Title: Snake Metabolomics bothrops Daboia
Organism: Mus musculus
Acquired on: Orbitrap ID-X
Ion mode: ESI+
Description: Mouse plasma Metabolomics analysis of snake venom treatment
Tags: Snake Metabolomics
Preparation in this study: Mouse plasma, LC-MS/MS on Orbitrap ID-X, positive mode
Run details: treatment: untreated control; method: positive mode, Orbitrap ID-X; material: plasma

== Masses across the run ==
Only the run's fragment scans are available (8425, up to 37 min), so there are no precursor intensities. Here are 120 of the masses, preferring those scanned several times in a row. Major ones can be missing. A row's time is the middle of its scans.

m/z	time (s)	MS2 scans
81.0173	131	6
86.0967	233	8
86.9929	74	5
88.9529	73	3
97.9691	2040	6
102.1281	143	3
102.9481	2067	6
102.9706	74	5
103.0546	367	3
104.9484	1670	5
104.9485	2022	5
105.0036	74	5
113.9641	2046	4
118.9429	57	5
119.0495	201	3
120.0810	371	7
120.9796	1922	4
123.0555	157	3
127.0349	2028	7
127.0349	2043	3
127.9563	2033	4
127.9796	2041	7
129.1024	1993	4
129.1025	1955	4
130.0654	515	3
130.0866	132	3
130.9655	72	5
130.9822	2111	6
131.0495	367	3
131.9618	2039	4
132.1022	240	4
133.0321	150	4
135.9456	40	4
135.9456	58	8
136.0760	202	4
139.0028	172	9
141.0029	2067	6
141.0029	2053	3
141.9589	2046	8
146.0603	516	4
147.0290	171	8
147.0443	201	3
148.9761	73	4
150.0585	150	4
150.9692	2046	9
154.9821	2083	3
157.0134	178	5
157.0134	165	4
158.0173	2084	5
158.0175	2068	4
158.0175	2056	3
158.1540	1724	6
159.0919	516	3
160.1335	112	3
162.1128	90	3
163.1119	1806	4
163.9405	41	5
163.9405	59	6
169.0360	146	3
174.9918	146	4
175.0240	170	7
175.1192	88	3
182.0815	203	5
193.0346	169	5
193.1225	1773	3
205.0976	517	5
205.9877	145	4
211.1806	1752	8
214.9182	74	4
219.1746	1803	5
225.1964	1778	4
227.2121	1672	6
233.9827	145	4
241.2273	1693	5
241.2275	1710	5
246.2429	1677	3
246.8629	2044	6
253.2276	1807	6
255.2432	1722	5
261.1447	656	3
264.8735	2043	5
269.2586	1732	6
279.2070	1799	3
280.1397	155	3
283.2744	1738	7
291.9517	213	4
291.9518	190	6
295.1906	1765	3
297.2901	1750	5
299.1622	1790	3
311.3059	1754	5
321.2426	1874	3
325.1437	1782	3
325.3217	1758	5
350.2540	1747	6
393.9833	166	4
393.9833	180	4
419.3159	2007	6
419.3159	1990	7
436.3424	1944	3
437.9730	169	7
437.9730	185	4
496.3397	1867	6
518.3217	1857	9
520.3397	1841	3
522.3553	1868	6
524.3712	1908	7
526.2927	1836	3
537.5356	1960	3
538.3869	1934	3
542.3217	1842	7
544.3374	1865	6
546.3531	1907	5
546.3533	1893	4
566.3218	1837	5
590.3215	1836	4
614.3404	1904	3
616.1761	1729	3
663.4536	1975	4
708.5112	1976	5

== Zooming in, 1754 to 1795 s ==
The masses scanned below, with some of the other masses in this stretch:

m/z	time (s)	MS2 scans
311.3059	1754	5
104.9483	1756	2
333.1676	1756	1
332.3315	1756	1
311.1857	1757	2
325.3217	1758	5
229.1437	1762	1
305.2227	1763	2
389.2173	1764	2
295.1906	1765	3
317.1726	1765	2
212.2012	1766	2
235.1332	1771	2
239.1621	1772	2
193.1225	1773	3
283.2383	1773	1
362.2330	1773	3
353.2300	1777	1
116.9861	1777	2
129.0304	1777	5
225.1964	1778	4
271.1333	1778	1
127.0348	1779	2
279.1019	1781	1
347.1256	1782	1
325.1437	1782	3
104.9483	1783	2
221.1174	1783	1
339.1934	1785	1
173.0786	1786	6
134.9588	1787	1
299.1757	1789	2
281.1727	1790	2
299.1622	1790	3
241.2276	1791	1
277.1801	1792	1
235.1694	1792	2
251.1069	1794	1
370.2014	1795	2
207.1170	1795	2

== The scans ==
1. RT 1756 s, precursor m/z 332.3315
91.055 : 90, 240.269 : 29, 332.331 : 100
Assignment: Benzyl-dimethyl-tetradecylammonium, CCCCCCCCCCCCCC[N+](C)(C)Cc1ccccc1 or a close isomer (C23H42N, [M]+). Confidence 0.97. Likely class: Benzene and substituted derivatives.
Annotated peaks: m/z 91.055 C7H7+; m/z 240.269 C16H34N+; m/z 332.331 C23H42N+ precursor

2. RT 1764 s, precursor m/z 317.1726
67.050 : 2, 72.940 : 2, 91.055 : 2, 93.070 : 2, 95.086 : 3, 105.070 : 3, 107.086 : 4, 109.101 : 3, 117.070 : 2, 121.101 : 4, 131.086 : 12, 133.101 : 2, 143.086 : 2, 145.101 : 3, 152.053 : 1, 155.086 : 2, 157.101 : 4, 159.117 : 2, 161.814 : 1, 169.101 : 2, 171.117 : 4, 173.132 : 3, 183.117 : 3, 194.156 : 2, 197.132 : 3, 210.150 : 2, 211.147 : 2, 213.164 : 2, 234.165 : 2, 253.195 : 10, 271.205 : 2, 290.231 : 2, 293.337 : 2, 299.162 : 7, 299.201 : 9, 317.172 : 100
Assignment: Ion formula C17H26NaO4+; adduct and structure open. Another ion of the same compound would help confirm this. Confidence 0.98.
Annotated peaks: m/z 91.055 C7H7+; m/z 93.070 C7H9+; m/z 95.086 C7H11+; m/z 105.070 C8H9+; m/z 107.086 C8H11+; m/z 109.101 C8H13+; m/z 117.070 C9H9+; m/z 121.101 C9H13+; m/z 131.086 C10H11+; m/z 133.101 C10H13+; m/z 143.086 C11H11+; m/z 145.101 C11H13+; m/z 155.086 C12H11+; m/z 157.101 C12H13+; m/z 159.117 C12H15+; m/z 169.101 C13H13+; m/z 171.117 C13H15+; m/z 173.132 C13H17+; m/z 183.117 C14H15+; m/z 197.132 C15H17+; m/z 213.164 C16H21+; m/z 299.162 C17H24NaO3+; m/z 317.172 C17H26NaO4+ precursor

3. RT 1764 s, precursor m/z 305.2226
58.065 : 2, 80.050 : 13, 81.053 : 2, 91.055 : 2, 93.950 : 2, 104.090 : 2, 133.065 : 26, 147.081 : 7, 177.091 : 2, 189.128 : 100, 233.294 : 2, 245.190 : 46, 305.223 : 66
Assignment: Ion formula C18H29N2O2+; adduct and structure open. Confidence 0.95.
Annotated peaks: m/z 80.050 C5H6N+; m/z 133.065 C9H9O+; m/z 147.081 C10H11O+; m/z 189.128 C13H17O+; m/z 245.190 C17H25O+; m/z 305.223 C18H29N2O2+ precursor

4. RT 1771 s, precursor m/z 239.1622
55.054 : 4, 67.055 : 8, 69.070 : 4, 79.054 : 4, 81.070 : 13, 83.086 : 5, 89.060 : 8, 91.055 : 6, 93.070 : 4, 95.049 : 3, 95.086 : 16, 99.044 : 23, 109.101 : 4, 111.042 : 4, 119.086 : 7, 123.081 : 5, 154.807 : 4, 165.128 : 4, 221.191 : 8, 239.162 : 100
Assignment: Ion C12H24NaO3+, likely [M+Na]+ of C12H24O3; structure open. Confidence 0.93. Likely class: Fatty Acyls.
Candidates for C12H24O3 [M+Na]+, with the chance of each: 12-Hydroxy lauric acid, O=C(O)CCCCCCCCCCCO (0.05); 3-hydroxylauric acid, CCCCCCCCCC(O)CC(=O)O (0.04); 2-hydroxyoctyl butanoate, CCCCCCC(O)COC(=O)CCC (0.03); other (0.88)
Annotated peaks: m/z 55.054 C4H7+; m/z 67.055 C5H7+; m/z 69.070 C5H9+; m/z 79.054 C6H7+; m/z 81.070 C6H9+; m/z 83.086 C6H11+; m/z 91.055 C7H7+; m/z 93.070 C7H9+; m/z 95.049 C6H7O+; m/z 95.086 C7H11+; m/z 99.044 C5H7O2+; m/z 109.101 C8H13+; m/z 111.042 C4H8NaO2+; m/z 119.086 C9H11+; m/z 123.081 C8H11O+; m/z 165.128 C11H17O+; m/z 239.162 C12H24NaO3+ precursor

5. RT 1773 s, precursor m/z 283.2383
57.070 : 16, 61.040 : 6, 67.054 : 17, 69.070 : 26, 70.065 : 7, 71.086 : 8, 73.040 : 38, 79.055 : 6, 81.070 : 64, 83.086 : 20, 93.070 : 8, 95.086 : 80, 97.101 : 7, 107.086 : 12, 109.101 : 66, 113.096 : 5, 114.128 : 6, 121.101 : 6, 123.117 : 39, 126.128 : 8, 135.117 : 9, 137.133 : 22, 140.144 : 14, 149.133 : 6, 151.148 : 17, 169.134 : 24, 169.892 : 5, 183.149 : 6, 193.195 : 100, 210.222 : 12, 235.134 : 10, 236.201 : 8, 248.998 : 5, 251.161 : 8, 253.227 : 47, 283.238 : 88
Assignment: Ion C16H31N2O2+, likely [M+H]+ of C16H30N2O2; structure open. Confidence 0.83.
Annotated peaks: m/z 57.070 C4H9+; m/z 67.054 C5H7+; m/z 69.070 C5H9+; m/z 70.065 C4H8N+; m/z 71.086 C5H11+; m/z 73.040 C2H5N2O+; m/z 79.055 C6H7+; m/z 81.070 C6H9+; m/z 83.086 C6H11+; m/z 93.070 C7H9+; m/z 95.086 C7H11+; m/z 97.101 C7H13+; m/z 107.086 C8H11+; m/z 109.101 C8H13+; m/z 113.096 C7H13O+; m/z 114.128 C7H16N+; m/z 121.101 C9H13+; m/z 123.117 C9H15+; m/z 126.128 C8H16N+; m/z 135.117 C10H15+; m/z 137.133 C10H17+; m/z 140.144 C9H18N+; m/z 149.133 C11H17+; m/z 151.148 C11H19+; m/z 169.134 C9H17N2O+; m/z 183.149 C10H19N2O+; m/z 193.195 C14H25+; m/z 210.222 C14H28N+; m/z 236.201 C15H26NO+; m/z 253.227 C15H29N2O+; m/z 283.238 C16H31N2O2+ precursor

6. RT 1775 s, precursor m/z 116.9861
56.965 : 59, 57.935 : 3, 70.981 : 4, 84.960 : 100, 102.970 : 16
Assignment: Reads as inorganic or metal-containing ion. Confidence 0.80.

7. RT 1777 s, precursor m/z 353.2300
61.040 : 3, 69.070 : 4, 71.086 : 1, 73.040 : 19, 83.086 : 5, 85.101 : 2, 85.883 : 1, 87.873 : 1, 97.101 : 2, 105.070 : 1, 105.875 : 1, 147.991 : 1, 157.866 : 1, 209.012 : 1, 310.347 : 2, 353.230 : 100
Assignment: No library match. Formula: undetermined.

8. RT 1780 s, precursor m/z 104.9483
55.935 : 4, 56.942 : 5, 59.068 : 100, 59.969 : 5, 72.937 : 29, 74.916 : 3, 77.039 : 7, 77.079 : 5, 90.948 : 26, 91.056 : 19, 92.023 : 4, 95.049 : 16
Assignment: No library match. Formula: undetermined.

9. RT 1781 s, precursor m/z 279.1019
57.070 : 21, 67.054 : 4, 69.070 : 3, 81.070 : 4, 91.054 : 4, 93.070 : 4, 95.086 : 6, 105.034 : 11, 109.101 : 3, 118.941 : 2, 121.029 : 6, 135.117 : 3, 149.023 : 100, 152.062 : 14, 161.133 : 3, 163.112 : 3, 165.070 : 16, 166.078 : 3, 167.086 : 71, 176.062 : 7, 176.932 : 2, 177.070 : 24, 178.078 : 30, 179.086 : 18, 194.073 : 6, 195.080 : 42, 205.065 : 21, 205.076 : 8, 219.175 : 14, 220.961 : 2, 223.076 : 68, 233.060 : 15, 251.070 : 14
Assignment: Ion formula probably C18H15O3+. Confidence 0.73.
Annotated peaks: m/z 105.034 C7H5O+; m/z 121.029 C7H5O2+; m/z 149.023 C8H5O3+; m/z 152.062 C12H8+•; m/z 165.070 C13H9+; m/z 167.086 C13H11+; m/z 177.070 C14H9+; m/z 178.078 C14H10+•; m/z 179.086 C14H11+; m/z 195.080 C14H11O+; m/z 205.065 C15H9O+; m/z 223.076 C15H11O2+; m/z 233.060 C16H9O2+; m/z 251.070 C16H11O3+

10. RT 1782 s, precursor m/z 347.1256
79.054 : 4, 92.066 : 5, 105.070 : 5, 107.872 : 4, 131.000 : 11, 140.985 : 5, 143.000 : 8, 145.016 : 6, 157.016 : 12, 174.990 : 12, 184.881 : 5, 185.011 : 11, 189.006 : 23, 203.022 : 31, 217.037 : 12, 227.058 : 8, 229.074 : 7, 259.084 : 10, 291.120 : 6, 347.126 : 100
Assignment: Ion formula C20H20NaO4+; adduct and structure open. Another ion of the same compound would help confirm this.

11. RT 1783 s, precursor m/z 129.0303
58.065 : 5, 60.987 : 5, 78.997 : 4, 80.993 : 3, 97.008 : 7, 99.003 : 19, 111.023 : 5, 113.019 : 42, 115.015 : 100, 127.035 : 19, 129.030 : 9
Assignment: Reads as magnesium adduct ion (MgC6H5N2+). Confidence 0.94.

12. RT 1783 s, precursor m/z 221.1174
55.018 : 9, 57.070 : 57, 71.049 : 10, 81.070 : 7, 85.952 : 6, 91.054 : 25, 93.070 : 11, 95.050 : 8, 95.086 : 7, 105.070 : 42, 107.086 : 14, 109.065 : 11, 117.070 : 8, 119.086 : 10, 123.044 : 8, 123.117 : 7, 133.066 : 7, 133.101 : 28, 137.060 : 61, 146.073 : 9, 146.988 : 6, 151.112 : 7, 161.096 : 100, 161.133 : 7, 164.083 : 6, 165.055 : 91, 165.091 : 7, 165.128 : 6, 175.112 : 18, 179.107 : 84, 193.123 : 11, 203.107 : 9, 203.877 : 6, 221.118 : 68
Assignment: Ion formula C13H17O3+; adduct and structure open. Confidence 1.00.
Annotated peaks: m/z 55.018 C3H3O+; m/z 57.070 C4H9+; m/z 71.049 C4H7O+; m/z 81.070 C6H9+; m/z 91.054 C7H7+; m/z 93.070 C7H9+; m/z 95.050 C6H7O+; m/z 95.086 C7H11+; m/z 105.070 C8H9+; m/z 107.086 C8H11+; m/z 109.065 C7H9O+; m/z 117.070 C9H9+; m/z 119.086 C9H11+; m/z 123.044 C7H7O2+; m/z 123.117 C9H15+; m/z 133.066 C9H9O+; m/z 133.101 C10H13+; m/z 137.060 C8H9O2+; m/z 151.112 C10H15O+; m/z 161.096 C11H13O+; m/z 165.055 C9H9O3+; m/z 165.091 C10H13O2+; m/z 165.128 C11H17O+; m/z 175.112 C12H15O+; m/z 179.107 C11H15O2+; m/z 193.123 C12H17O2+; m/z 203.107 C13H15O2+; m/z 221.118 C13H17O3+ precursor

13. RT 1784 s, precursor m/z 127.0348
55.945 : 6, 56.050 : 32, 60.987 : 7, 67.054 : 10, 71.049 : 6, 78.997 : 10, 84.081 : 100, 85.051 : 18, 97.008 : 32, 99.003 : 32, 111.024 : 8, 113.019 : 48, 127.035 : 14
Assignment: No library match. Formula: undetermined. Mass differences fit C2H4 to 99.003.

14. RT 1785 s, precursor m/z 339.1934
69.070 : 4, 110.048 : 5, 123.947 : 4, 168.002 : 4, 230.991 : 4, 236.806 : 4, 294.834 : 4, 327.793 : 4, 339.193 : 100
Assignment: Ion formula probably C20H28NaO3+. A better scan would help confirm this.

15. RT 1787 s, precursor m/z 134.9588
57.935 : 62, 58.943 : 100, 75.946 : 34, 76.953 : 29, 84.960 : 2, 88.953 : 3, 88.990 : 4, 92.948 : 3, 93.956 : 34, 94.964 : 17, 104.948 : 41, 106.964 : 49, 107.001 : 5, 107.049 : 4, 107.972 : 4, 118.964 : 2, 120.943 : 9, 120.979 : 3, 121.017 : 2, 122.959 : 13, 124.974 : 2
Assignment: Reads as inorganic or metal-containing ion. Confidence 0.80.

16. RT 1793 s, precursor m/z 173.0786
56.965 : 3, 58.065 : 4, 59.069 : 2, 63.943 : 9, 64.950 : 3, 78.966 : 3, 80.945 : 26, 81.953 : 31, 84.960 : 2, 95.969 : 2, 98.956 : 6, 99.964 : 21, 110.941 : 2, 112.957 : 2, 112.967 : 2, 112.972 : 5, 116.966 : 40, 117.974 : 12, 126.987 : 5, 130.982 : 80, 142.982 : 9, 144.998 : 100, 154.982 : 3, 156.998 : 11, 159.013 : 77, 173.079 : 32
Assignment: Ion formula probably C6H14NaO4+. Much of the strong signal is not assigned to this ion.

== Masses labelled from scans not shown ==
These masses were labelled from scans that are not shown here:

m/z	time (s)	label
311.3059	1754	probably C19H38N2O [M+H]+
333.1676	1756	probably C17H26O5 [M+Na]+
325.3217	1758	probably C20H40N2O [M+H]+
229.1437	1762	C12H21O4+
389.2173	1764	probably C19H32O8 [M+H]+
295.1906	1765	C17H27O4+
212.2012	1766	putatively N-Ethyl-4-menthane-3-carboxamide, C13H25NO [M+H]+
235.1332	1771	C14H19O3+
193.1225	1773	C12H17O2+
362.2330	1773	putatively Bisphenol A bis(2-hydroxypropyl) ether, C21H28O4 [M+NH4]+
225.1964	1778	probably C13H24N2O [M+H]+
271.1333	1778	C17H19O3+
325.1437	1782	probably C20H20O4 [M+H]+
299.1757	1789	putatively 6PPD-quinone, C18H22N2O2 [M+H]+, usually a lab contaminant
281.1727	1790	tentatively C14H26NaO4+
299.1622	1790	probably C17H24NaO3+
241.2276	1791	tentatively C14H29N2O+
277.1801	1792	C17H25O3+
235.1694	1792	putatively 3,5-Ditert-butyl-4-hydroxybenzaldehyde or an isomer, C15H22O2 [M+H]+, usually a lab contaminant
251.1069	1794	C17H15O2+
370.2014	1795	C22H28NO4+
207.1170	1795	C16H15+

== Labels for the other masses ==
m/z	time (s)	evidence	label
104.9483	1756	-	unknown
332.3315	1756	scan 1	Benzyl-dimethyl-tetradecylammonium or an isomer, C23H42N [M]+, usually a lab contaminant
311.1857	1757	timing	probably [M+H]+ of the molecule that gives 333.1676 (C17H26O5)
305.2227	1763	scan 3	C18H29N2O2+
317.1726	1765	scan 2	probably C17H26NaO4+
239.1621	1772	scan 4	probably C12H24O3 [M+Na]+
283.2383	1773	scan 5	probably C16H30N2O2 [M+H]+
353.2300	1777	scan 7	unknown
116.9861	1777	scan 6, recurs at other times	probably an inorganic or metal-containing ion (perhaps background, or a peak's tail)
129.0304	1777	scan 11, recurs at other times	probably a magnesium adduct ion (perhaps background, or a peak's tail)
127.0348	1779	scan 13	unknown
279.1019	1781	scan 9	tentatively C18H15O3+
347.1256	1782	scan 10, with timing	probably [M+Na]+ of the molecule that gives 325.1437 (C20H20O4)
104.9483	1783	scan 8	unknown
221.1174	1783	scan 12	C13H17O3+
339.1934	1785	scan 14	tentatively C20H28NaO3+
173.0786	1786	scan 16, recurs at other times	tentatively C6H14NaO4+ (the spectrum may be mixed) (perhaps background, or a peak's tail)
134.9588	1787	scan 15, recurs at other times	probably an inorganic or metal-containing ion (perhaps background, or a peak's tail)

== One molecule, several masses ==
- At 1756 s, 2 masses probably come from one molecule, C17H26O5: 333.1676 [M+Na]+ and 311.1857 [M+H]+.
- At 1782 s, 2 masses probably come from one molecule, C20H20O4: 325.1437 [M+H]+ and 347.1256 [M+Na]+.